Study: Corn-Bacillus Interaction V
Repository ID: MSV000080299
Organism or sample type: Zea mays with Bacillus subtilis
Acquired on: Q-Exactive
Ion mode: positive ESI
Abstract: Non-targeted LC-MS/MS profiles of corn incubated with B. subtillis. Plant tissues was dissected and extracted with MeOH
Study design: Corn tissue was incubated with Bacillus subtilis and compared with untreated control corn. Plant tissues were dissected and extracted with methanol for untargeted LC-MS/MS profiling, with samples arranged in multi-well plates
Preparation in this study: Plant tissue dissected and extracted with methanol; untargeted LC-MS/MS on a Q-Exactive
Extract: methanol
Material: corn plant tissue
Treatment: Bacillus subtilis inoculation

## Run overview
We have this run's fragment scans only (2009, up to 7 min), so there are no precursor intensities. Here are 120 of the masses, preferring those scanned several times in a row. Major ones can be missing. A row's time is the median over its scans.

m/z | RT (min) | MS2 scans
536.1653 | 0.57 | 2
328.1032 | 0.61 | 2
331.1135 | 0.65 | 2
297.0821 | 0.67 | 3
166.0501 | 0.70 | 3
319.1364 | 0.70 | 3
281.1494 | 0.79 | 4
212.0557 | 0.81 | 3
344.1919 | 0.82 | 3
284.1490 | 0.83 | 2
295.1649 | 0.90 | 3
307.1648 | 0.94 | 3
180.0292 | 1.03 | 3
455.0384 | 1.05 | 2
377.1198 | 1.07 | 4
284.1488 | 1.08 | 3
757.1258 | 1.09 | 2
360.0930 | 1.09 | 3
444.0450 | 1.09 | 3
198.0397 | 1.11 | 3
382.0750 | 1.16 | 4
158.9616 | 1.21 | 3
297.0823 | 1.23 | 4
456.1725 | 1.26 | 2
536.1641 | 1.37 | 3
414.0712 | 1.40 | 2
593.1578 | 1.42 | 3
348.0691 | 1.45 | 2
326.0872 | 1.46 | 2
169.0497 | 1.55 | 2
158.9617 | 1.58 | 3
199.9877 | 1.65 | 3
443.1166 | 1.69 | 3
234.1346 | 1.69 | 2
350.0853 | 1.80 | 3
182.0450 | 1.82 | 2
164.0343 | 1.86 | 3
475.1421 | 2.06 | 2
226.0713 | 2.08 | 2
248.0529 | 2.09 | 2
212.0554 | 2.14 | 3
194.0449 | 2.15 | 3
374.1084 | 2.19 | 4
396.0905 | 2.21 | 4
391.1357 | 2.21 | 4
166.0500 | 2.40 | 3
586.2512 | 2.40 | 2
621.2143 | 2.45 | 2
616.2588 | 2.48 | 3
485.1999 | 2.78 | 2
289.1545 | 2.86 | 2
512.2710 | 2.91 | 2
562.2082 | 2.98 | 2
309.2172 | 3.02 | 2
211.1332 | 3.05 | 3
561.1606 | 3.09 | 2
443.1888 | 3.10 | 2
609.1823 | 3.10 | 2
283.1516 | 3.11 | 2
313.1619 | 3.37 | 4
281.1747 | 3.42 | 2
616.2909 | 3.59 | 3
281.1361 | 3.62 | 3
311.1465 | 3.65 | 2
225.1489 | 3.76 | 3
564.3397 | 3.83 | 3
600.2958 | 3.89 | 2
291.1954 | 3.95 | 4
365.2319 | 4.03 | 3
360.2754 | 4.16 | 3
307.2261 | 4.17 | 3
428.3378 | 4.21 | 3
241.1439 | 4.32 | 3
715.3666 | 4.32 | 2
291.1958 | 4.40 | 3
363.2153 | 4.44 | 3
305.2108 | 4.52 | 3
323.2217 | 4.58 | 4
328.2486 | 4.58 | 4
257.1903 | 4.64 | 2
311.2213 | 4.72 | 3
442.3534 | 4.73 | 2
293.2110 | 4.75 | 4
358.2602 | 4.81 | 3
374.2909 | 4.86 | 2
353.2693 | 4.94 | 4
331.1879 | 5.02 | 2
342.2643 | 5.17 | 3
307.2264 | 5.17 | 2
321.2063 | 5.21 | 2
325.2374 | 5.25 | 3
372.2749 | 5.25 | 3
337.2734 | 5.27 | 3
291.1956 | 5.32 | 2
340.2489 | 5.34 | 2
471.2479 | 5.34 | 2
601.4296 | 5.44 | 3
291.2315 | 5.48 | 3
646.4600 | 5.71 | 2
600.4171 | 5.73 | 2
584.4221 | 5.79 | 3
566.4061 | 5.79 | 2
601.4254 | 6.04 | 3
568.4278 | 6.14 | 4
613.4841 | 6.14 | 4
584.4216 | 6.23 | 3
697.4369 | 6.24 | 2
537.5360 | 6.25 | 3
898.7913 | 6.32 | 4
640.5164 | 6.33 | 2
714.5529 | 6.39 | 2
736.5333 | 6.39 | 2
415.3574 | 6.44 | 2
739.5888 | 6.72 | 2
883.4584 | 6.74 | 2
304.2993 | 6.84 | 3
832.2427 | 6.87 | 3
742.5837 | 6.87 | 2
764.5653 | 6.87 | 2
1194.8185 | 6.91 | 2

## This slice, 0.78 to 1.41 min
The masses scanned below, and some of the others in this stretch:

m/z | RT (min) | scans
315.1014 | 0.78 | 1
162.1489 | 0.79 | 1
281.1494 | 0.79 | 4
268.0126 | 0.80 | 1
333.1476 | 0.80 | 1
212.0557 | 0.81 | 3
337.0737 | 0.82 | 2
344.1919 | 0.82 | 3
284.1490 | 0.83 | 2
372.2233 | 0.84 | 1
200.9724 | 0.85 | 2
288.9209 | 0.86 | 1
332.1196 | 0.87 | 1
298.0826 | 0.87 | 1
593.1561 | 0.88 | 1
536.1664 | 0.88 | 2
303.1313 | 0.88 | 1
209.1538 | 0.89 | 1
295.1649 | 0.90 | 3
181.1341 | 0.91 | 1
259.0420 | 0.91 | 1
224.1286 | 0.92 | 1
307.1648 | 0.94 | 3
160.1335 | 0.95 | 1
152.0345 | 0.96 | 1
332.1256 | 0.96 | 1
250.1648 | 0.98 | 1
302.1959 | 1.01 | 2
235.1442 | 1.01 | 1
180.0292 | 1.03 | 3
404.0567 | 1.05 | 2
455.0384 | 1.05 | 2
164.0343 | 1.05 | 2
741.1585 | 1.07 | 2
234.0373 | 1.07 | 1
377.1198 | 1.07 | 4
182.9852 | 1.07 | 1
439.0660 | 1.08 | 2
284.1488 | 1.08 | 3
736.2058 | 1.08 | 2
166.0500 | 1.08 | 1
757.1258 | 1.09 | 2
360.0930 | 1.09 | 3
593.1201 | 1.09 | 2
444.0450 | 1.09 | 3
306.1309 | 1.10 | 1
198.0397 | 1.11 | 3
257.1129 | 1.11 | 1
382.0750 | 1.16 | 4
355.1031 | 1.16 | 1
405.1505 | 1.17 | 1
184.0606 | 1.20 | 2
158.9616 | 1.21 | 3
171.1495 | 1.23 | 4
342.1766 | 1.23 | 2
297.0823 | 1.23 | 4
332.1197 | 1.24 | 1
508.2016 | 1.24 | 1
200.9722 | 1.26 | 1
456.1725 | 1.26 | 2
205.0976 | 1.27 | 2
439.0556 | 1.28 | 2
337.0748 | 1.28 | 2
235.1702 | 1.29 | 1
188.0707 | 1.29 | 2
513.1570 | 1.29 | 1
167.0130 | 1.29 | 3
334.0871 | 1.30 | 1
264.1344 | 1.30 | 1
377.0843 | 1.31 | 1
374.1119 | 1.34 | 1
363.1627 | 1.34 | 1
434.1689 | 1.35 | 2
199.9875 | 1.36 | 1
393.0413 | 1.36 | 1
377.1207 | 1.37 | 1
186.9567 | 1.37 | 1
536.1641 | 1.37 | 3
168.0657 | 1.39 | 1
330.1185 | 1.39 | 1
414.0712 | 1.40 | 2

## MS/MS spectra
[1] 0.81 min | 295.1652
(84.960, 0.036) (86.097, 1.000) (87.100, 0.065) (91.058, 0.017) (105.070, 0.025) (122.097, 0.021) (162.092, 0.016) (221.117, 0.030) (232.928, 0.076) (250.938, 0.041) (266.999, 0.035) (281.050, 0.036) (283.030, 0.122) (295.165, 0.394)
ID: Tentative composition C15H23N2O4+. Likely class: Carboxylic acids and derivatives.
Ranked candidates for C15H22N2O4 [M+H]+:
  H-Leu-Tyr-OH, CC(C)CC(N)C(=O)NC(Cc1ccc(O)cc1)C(=O)O, p=0.15
  Ile-Tyr, CCC(C)C(N)C(=O)NC(Cc1ccc(O)cc1)C(=O)O, p=0.05
  none of these, p=0.80
Peak formulas, by exact mass:
  295.165 C15H23N2O4+ precursor
  86.097 C5H12N+

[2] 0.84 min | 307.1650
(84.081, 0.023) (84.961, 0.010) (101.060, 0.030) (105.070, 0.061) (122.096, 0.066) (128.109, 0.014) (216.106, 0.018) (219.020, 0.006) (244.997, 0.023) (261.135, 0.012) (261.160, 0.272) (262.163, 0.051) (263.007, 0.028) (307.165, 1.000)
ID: Tentative composition C16H23N2O4+. A better scan would help confirm this.
Peak formulas, by exact mass:
  307.165 C16H23N2O4+ precursor
  261.160 C15H21N2O2+
  122.096 C8H12N+
  105.070 C8H9+
  101.060 C5H9O2+
  84.081 C5H10N+

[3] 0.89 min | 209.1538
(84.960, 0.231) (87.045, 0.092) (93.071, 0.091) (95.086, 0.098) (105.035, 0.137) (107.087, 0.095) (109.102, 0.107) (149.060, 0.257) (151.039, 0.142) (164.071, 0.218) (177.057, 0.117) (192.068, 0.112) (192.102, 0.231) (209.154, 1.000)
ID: Tentative composition C13H21O2+. Some main peaks are unassigned, so the spectrum may be mixed.

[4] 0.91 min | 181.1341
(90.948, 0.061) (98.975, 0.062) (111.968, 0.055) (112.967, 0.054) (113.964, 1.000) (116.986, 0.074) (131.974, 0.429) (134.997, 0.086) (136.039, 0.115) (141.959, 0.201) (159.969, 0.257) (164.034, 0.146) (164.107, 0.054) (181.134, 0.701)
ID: Tentative composition C10H17N2O+. The call may need more than this one scan. Some main peaks are unassigned, so the spectrum may be mixed.

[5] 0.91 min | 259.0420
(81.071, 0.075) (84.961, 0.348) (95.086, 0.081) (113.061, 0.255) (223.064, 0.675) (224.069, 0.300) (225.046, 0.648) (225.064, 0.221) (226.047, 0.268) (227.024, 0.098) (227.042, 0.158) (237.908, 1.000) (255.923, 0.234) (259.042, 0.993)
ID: Tentative composition C8H12NaO8+. A better scan would help confirm this. Some main peaks are unassigned, so the spectrum may be mixed.

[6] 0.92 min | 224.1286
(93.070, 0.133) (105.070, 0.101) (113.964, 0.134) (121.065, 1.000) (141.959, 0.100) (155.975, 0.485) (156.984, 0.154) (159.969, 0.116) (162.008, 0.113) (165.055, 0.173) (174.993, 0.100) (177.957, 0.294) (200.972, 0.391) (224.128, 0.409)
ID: Ion formula C12H18NO3+; adduct and structure open. A better scan would help confirm this.

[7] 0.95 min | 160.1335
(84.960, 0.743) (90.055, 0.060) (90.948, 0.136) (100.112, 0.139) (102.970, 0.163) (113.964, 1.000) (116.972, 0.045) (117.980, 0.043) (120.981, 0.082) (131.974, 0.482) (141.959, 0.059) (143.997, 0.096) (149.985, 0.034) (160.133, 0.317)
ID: Tentative composition C8H18NO2+. Some main peaks are unassigned, so the spectrum may be mixed.

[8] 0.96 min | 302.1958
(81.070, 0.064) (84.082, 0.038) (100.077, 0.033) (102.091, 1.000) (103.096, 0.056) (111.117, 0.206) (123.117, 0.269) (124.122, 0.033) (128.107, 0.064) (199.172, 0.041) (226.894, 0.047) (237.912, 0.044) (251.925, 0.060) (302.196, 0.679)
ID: [M+H]+ of C15H27NO5; best candidate, uncertain: CC1(C)CC(OC(=O)CCC(=O)O)CC(C)(C)N1CCO.
Ranked candidates for C15H27NO5 [M+H]+:
  CC1(C)CC(OC(=O)CCC(=O)O)CC(C)(C)N1CCO, p=0.63
  CC1(C)CC(O)CC(C)(C)N1CCOC(=O)CCC(=O)O, p=0.05
  CCON1C(C)(C)CC(OC(=O)CCC(=O)O)CC1(C)C, p=0.04
  CC(O)N1C(C)(C)CC(OC(=O)CCC(=O)O)CC1(C)C, p=0.03
  none of these, p=0.25
Peak formulas, by exact mass:
  302.196 C15H28NO5+ precursor
  128.107 C7H14NO+
  123.117 C9H15+
  111.117 C8H15+
  102.091 C5H12NO+
  81.070 C6H9+

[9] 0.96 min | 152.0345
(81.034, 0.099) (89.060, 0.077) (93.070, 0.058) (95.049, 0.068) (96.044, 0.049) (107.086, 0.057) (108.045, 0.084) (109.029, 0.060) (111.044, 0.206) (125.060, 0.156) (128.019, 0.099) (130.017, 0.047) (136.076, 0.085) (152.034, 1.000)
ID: Ion formula C7H6NO3+; adduct and structure open. A better scan would help confirm this.

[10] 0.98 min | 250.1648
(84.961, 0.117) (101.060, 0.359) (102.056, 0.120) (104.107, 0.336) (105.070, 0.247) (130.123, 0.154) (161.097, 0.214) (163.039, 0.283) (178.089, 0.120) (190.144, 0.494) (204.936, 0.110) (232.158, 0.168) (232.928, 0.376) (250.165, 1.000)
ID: Tentative composition C11H24NO5+.
Peak formulas, by exact mass:
  250.165 C11H24NO5+ precursor
  190.144 C9H20NO3+
  161.097 C11H13O+
  130.123 C7H16NO+
  105.070 C8H9+
  104.107 C5H14NO+
  101.060 C5H9O2+

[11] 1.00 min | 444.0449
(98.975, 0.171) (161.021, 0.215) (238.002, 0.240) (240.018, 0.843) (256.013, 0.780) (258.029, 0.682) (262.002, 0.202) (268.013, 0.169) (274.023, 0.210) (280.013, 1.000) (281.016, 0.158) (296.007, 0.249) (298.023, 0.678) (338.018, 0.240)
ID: Likely metal adduct ion.

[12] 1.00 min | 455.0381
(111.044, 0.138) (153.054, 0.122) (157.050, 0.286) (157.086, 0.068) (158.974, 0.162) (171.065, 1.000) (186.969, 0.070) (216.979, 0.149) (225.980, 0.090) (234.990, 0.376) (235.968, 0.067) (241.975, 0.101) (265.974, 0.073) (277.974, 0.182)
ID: Likely inorganic or metal-containing ion. A better scan would help confirm this.

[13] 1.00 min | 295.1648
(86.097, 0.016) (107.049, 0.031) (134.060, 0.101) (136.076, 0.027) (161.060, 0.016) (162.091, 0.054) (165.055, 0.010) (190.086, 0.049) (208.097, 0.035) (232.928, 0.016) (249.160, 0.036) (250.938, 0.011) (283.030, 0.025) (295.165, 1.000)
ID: Ion C15H23N2O4+, likely [M+H]+ of C15H22N2O4; structure open.
Peak formulas, by exact mass:
  295.165 C15H23N2O4+ precursor
  249.160 C14H21N2O2+
  208.097 C11H14NO3+
  190.086 C11H12NO2+
  165.055 C9H9O3+
  162.091 C10H12NO+
  161.060 C10H9O2+
  136.076 C8H10NO+
  134.060 C8H8NO+
  107.049 C7H7O+
  86.097 C5H12N+

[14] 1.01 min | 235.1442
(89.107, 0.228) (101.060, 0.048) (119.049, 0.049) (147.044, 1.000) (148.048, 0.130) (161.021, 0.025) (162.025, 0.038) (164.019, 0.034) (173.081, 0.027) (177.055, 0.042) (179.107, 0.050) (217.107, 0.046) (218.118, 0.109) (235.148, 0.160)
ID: Formula C13H18N2O2, ion [M+H]+. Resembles Coumaroyl putrescin (NCCCCNC(=O)C=Cc1ccc(O)cc1) but not peak for peak; possibly an isomer. Compound class: Phenylpropanoids and polyketides / Cinnamic acids and derivatives.
Peak formulas, by exact mass:
  218.118 C13H16NO2+
  147.044 C9H7O2+
  119.049 C8H7O+
  89.107 C4H13N2+

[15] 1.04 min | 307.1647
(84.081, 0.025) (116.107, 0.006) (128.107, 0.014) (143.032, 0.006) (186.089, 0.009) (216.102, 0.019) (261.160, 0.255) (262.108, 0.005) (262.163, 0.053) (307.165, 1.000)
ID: Tentative composition C16H23N2O4+. A better scan would help confirm this.
Peak formulas, by exact mass:
  307.165 C16H23N2O4+ precursor
  261.160 C15H21N2O2+
  216.102 C13H14NO2+
  128.107 C7H14NO+
  84.081 C5H10N+

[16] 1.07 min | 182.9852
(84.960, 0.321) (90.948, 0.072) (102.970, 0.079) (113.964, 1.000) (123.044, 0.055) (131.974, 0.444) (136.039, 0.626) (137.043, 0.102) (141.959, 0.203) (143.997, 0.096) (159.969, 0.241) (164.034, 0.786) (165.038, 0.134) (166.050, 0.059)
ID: Likely inorganic or metal-containing ion.

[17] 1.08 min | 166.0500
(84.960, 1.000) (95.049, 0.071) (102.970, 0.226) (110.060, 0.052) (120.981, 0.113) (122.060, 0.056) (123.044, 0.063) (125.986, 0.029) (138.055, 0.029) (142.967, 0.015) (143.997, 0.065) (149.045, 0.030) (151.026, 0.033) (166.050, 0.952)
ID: Ion formula C8H8NO3+; adduct and structure open. Possibly formed in the source. Some main peaks are unassigned, so the spectrum may be mixed.

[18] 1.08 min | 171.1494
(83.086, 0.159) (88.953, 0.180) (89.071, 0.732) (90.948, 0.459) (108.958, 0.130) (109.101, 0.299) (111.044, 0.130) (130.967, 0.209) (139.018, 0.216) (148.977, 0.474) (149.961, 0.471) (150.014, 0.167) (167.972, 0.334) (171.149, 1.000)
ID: Tentative composition C9H19N2O+. Some main peaks are unassigned, so the spectrum may be mixed.

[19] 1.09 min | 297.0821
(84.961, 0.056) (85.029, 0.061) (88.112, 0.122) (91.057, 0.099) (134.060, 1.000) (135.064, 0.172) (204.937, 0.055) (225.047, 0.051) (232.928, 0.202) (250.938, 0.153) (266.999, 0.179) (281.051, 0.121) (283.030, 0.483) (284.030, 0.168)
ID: Small ions: 88.112 C5H14N+, 85.029 C4H5O2+.

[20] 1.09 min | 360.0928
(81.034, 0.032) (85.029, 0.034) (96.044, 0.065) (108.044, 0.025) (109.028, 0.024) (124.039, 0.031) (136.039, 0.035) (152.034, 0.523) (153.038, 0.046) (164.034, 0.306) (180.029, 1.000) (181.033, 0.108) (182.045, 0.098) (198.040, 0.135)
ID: [M+H]+ of C14H17NO10; a weak lead is TRIBOA-glucoside, O=C1C(OC2OC(CO)C(O)C(O)C2O)Oc2cc(O)ccc2N1O or something close to it.
Peak formulas, by exact mass:
  198.040 C8H8NO5+
  182.045 C8H8NO4+
  180.029 C8H6NO4+
  164.034 C8H6NO3+
  152.034 C7H6NO3+
  96.044 C5H6NO+

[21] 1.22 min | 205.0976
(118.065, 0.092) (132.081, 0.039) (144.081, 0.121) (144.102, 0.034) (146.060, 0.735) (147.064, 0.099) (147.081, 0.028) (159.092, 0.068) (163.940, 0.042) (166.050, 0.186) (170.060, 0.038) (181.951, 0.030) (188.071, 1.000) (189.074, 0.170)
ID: C11H12N2O2, [M+H]+: Tryptophan or an isomer (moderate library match). NC(Cc1c[nH]c2ccccc12)C(=O)O Could also be O=C(O)CNCc1c[nH]c2ccccc12.
Peak formulas, by exact mass:
  188.071 C11H10NO2+
  170.060 C11H8NO+
  159.092 C10H11N2+
  146.060 C9H8NO+
  144.081 C10H10N+
  132.081 C9H10N+
  118.065 C8H8N+

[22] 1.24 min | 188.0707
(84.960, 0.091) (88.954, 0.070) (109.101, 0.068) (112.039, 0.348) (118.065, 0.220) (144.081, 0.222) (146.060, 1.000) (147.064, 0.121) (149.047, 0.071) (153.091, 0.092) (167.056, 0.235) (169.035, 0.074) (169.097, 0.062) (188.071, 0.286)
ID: Comes out with scan 21, and the two masses fit one molecule, C11H12N2O2, as [M+H]+ there and [M+H-NH3]+ here. So this ion is probably C11H10NO2+.
Peak formulas, by exact mass:
  188.071 C11H10NO2+ precursor
  146.060 C9H8NO+
  144.081 C10H10N+
  118.065 C8H8N+
  112.039 C5H6NO2+

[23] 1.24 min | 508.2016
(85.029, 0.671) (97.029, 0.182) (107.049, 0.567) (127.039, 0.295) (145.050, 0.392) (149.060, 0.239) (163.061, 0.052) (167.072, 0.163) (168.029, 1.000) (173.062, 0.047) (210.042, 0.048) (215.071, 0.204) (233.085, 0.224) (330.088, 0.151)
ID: Ion formula C21H34NO13+; adduct and structure open. Likely class: Organooxygen compounds.
Peak formulas, by exact mass:
  233.085 C16H11NO+•
  215.071 C13H11O3+
  168.029 C7H6NO4+
  167.072 C12H9N+•
  149.060 C9H9O2+
  145.050 C6H9O4+
  127.039 C6H7O3+
  107.049 C7H7O+
  97.029 C5H5O2+
  85.029 C4H5O2+

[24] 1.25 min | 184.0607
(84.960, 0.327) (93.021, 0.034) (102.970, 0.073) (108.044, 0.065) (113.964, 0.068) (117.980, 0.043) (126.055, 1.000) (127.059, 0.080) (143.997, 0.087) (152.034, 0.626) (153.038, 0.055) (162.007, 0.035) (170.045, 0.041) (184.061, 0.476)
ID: Ion C8H10NO4+, likely [M+H]+ of C8H9NO4; structure open.
Peak formulas, by exact mass:
  184.061 C8H10NO4+ precursor
  170.045 C7H8NO4+
  152.034 C7H6NO3+
  126.055 C6H8NO2+
  108.044 C6H6NO+

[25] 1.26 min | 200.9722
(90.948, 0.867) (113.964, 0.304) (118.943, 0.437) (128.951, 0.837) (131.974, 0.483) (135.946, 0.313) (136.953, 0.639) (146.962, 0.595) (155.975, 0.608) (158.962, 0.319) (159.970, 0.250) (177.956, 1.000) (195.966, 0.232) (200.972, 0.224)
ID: Likely inorganic or metal-containing ion.

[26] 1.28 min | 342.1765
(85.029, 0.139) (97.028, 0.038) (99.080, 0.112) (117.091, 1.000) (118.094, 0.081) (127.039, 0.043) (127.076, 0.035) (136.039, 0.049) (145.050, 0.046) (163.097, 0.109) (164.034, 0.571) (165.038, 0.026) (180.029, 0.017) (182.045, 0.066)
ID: Ion formula C13H28NO9+; adduct and structure open.
Peak formulas, by exact mass:
  182.045 C8H8NO4+
  164.034 C8H6NO3+
  163.097 C7H15O4+
  145.050 C6H9O4+
  127.039 C6H7O3+
  117.091 C6H13O2+
  99.080 C6H11O+
  85.029 C4H5O2+

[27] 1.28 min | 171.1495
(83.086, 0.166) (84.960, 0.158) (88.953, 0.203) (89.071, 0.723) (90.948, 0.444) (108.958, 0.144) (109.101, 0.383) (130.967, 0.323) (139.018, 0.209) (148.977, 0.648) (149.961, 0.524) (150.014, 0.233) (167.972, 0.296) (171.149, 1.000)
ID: Tentative composition C9H19N2O+. Some main peaks are unassigned, so the spectrum may be mixed.

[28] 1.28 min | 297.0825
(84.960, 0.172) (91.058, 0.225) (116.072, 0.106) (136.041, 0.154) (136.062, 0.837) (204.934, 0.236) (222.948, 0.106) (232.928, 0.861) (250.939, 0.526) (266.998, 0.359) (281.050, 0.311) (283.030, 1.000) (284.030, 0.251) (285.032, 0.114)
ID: Probably not a sample metabolite as such: iron adduct ion, FeC10H25O4S+.

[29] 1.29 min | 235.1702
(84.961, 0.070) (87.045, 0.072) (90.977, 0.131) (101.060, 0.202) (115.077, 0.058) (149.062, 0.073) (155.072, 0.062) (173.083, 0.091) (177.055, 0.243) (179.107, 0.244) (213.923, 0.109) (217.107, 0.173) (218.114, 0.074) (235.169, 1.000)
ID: Tentative composition C15H23O2+.

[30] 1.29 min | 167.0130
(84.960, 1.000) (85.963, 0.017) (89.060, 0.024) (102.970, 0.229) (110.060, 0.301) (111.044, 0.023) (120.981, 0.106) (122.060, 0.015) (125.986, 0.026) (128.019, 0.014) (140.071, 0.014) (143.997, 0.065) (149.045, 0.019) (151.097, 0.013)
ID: Likely inorganic or metal-containing ion.

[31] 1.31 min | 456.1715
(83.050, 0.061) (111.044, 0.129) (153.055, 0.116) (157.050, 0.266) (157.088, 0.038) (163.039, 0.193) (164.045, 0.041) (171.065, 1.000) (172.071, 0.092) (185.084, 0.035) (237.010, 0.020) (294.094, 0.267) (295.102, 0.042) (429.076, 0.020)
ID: Small ions: 153.055 C8H9O3+, 83.050 C5H7O+.

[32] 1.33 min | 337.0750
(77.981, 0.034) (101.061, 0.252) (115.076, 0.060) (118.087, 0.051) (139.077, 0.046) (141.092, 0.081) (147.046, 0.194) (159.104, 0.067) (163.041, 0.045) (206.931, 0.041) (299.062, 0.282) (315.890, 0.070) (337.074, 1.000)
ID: Small ions: 141.092 C8H13O2+, 118.087 C5H12NO2+, 115.076 C6H11O2+.

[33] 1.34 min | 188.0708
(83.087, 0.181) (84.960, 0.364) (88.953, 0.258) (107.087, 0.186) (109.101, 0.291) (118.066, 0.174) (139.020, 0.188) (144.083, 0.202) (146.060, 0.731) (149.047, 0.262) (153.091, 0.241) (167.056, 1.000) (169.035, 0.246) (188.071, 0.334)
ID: Elutes with scan 21, and together they fit one molecule, C11H12N2O2, as [M+H]+ there and [M+H-NH3]+ here. That would make the ion C11H10NO2+.

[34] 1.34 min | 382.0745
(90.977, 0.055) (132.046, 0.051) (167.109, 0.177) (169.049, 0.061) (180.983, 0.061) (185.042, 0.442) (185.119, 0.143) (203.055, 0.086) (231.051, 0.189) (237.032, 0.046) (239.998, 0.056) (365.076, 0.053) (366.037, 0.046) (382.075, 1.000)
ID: This mass peaks at the same time as that of scan 20, and the two masses fit one molecule, C14H17NO10, as [M+H]+ there and [M+Na]+ here. So this ion is probably C14H17NNaO10+.
Peak formulas, by exact mass:
  382.075 C14H17NNaO10+ precursor
  239.998 C5H6NO10+
  231.051 C9H11O7+
  203.055 C8H11O6+
  185.042 C6H10NaO5+
  169.049 C8H9O4+

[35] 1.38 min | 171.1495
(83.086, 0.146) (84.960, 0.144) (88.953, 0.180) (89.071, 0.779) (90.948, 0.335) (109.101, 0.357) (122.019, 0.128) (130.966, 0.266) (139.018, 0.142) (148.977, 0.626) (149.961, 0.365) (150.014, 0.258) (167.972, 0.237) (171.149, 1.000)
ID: Tentative composition C9H19N2O+. Some main peaks are unassigned, so the spectrum may be mixed.

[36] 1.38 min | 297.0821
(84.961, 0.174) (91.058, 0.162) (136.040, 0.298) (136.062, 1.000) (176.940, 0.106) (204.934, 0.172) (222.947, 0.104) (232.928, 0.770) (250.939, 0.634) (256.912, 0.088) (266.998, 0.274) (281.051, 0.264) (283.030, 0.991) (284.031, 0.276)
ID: Probably not a sample metabolite as such: iron adduct ion, FeC10H25O4S+.

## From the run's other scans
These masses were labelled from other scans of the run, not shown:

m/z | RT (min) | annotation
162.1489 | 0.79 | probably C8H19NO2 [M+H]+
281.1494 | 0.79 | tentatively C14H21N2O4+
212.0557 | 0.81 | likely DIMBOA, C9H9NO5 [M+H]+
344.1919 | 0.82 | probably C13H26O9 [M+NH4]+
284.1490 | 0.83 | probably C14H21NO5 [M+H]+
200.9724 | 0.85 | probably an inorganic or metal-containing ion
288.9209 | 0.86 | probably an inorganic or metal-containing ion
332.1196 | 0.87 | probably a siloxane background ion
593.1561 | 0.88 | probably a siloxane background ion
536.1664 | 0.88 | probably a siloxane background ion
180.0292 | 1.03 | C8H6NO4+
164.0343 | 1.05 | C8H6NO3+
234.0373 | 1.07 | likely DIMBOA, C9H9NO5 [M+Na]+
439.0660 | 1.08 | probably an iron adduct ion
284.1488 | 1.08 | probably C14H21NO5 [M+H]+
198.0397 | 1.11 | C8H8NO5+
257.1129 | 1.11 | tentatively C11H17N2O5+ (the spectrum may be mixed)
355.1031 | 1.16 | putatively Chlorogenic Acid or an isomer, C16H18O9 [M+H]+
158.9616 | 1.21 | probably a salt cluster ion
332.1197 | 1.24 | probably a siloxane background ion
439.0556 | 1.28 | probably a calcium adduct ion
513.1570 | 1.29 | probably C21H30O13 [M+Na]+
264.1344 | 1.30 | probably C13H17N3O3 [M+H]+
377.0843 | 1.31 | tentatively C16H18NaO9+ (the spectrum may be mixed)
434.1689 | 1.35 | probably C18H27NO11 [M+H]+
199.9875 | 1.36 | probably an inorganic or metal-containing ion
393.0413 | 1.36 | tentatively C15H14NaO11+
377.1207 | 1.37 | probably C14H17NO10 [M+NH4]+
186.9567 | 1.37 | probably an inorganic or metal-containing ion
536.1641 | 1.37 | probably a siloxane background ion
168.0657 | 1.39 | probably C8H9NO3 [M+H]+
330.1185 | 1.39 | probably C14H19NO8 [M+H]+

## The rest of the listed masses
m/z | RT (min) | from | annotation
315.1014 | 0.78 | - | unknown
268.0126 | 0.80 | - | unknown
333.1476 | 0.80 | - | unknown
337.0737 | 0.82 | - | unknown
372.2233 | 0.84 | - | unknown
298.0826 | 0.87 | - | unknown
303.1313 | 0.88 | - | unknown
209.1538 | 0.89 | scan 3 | tentatively C13H21O2+ (the spectrum may be mixed)
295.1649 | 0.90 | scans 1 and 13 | probably C15H22N2O4 [M+H]+
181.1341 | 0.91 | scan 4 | tentatively C10H17N2O+ (the spectrum may be mixed)
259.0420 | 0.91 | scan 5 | tentatively C8H12NaO8+ (the spectrum may be mixed)
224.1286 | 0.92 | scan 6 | probably C12H18NO3+
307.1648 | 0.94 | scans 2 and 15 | tentatively C16H23N2O4+
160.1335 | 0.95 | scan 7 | tentatively C8H18NO2+ (the spectrum may be mixed)
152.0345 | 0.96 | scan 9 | probably C7H6NO3+
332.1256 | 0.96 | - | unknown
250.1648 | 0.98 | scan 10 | tentatively C11H24NO5+
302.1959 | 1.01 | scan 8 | tentatively CC1(C)CC(OC(=O)CCC(=O)O)CC(C)(C)N1CCO, C15H27NO5 [M+H]+, usually a lab contaminant
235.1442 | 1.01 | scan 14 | tentatively Coumaroyl putrescin or an isomer, C13H18N2O2 [M+H]+
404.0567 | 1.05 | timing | probably [M+2Na-H]+ of the molecule that gives 360.0930 (tentatively TRIBOA-glucoside or an isomer)
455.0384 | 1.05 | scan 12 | probably an inorganic or metal-containing ion
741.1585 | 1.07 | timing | probably [2M+Na]+ of the molecule that gives 360.0930 (tentatively TRIBOA-glucoside or an isomer)
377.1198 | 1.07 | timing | probably [M+NH4]+ of the molecule that gives 360.0930 (tentatively TRIBOA-glucoside or an isomer)
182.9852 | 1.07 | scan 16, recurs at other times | probably an inorganic or metal-containing ion (perhaps background, or a peak's tail)
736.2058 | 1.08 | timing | probably [2M+NH4]+ of the molecule that gives 360.0930 (tentatively TRIBOA-glucoside or an isomer)
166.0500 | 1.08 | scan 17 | probably C8H8NO3+ (the spectrum may be mixed)
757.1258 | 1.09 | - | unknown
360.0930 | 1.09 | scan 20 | tentatively TRIBOA-glucoside or an isomer, C14H17NO10 [M+H]+
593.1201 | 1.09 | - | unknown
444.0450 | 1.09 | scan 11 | probably a metal adduct ion
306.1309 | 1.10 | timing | probably [M+Na]+ of the molecule that gives 284.1488 (C14H21NO5)
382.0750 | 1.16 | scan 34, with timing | probably [M+Na]+ of the molecule that gives 360.0930 (tentatively TRIBOA-glucoside or an isomer)
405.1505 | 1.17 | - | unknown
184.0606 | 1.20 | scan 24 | probably C8H9NO4 [M+H]+
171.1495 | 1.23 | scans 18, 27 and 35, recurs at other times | tentatively C9H19N2O+ (the spectrum may be mixed) (perhaps background, or a peak's tail)
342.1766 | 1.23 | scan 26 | C13H28NO9+
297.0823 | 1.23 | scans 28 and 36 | probably an iron adduct ion
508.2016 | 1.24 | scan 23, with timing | probably [M+NH4]+ of the molecule that gives 513.1570 (C21H30O13)
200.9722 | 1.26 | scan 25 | probably an inorganic or metal-containing ion
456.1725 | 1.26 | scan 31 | unknown
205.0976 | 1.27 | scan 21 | tentatively Tryptophan or an isomer, C11H12N2O2 [M+H]+
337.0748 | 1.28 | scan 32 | unknown
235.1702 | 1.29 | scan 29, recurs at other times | tentatively C15H23O2+ (perhaps background, or a peak's tail)
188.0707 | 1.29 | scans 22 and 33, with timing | probably [M+H-NH3]+ of the molecule that gives 205.0976 (tentatively Tryptophan or an isomer)
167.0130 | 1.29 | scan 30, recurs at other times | probably an inorganic or metal-containing ion (perhaps background, or a peak's tail)
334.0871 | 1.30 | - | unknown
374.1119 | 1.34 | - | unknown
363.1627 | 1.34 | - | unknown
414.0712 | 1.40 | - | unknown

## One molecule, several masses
- At 1.08 min, 2 masses probably come from one molecule, C14H21NO5: 284.1488 [M+H]+ and 306.1309 [M+Na]+.
- At 1.09 min, 6 masses probably come from one molecule, tentatively TRIBOA-glucoside or an isomer (C14H17NO10): 360.0930 [M+H]+, 382.0750 [M+Na]+, 377.1198 [M+NH4]+, 404.0567 [M+2Na-H]+, 741.1585 [2M+Na]+ and 736.2058 [2M+NH4]+.
- At 1.27 min, 2 masses probably come from one molecule, tentatively Tryptophan or an isomer (C11H12N2O2): 205.0976 [M+H]+ and 188.0707 [M+H-NH3]+.
- At 1.29 min, 2 masses probably come from one molecule, C21H30O13: 513.1570 [M+Na]+ and 508.2016 [M+NH4]+.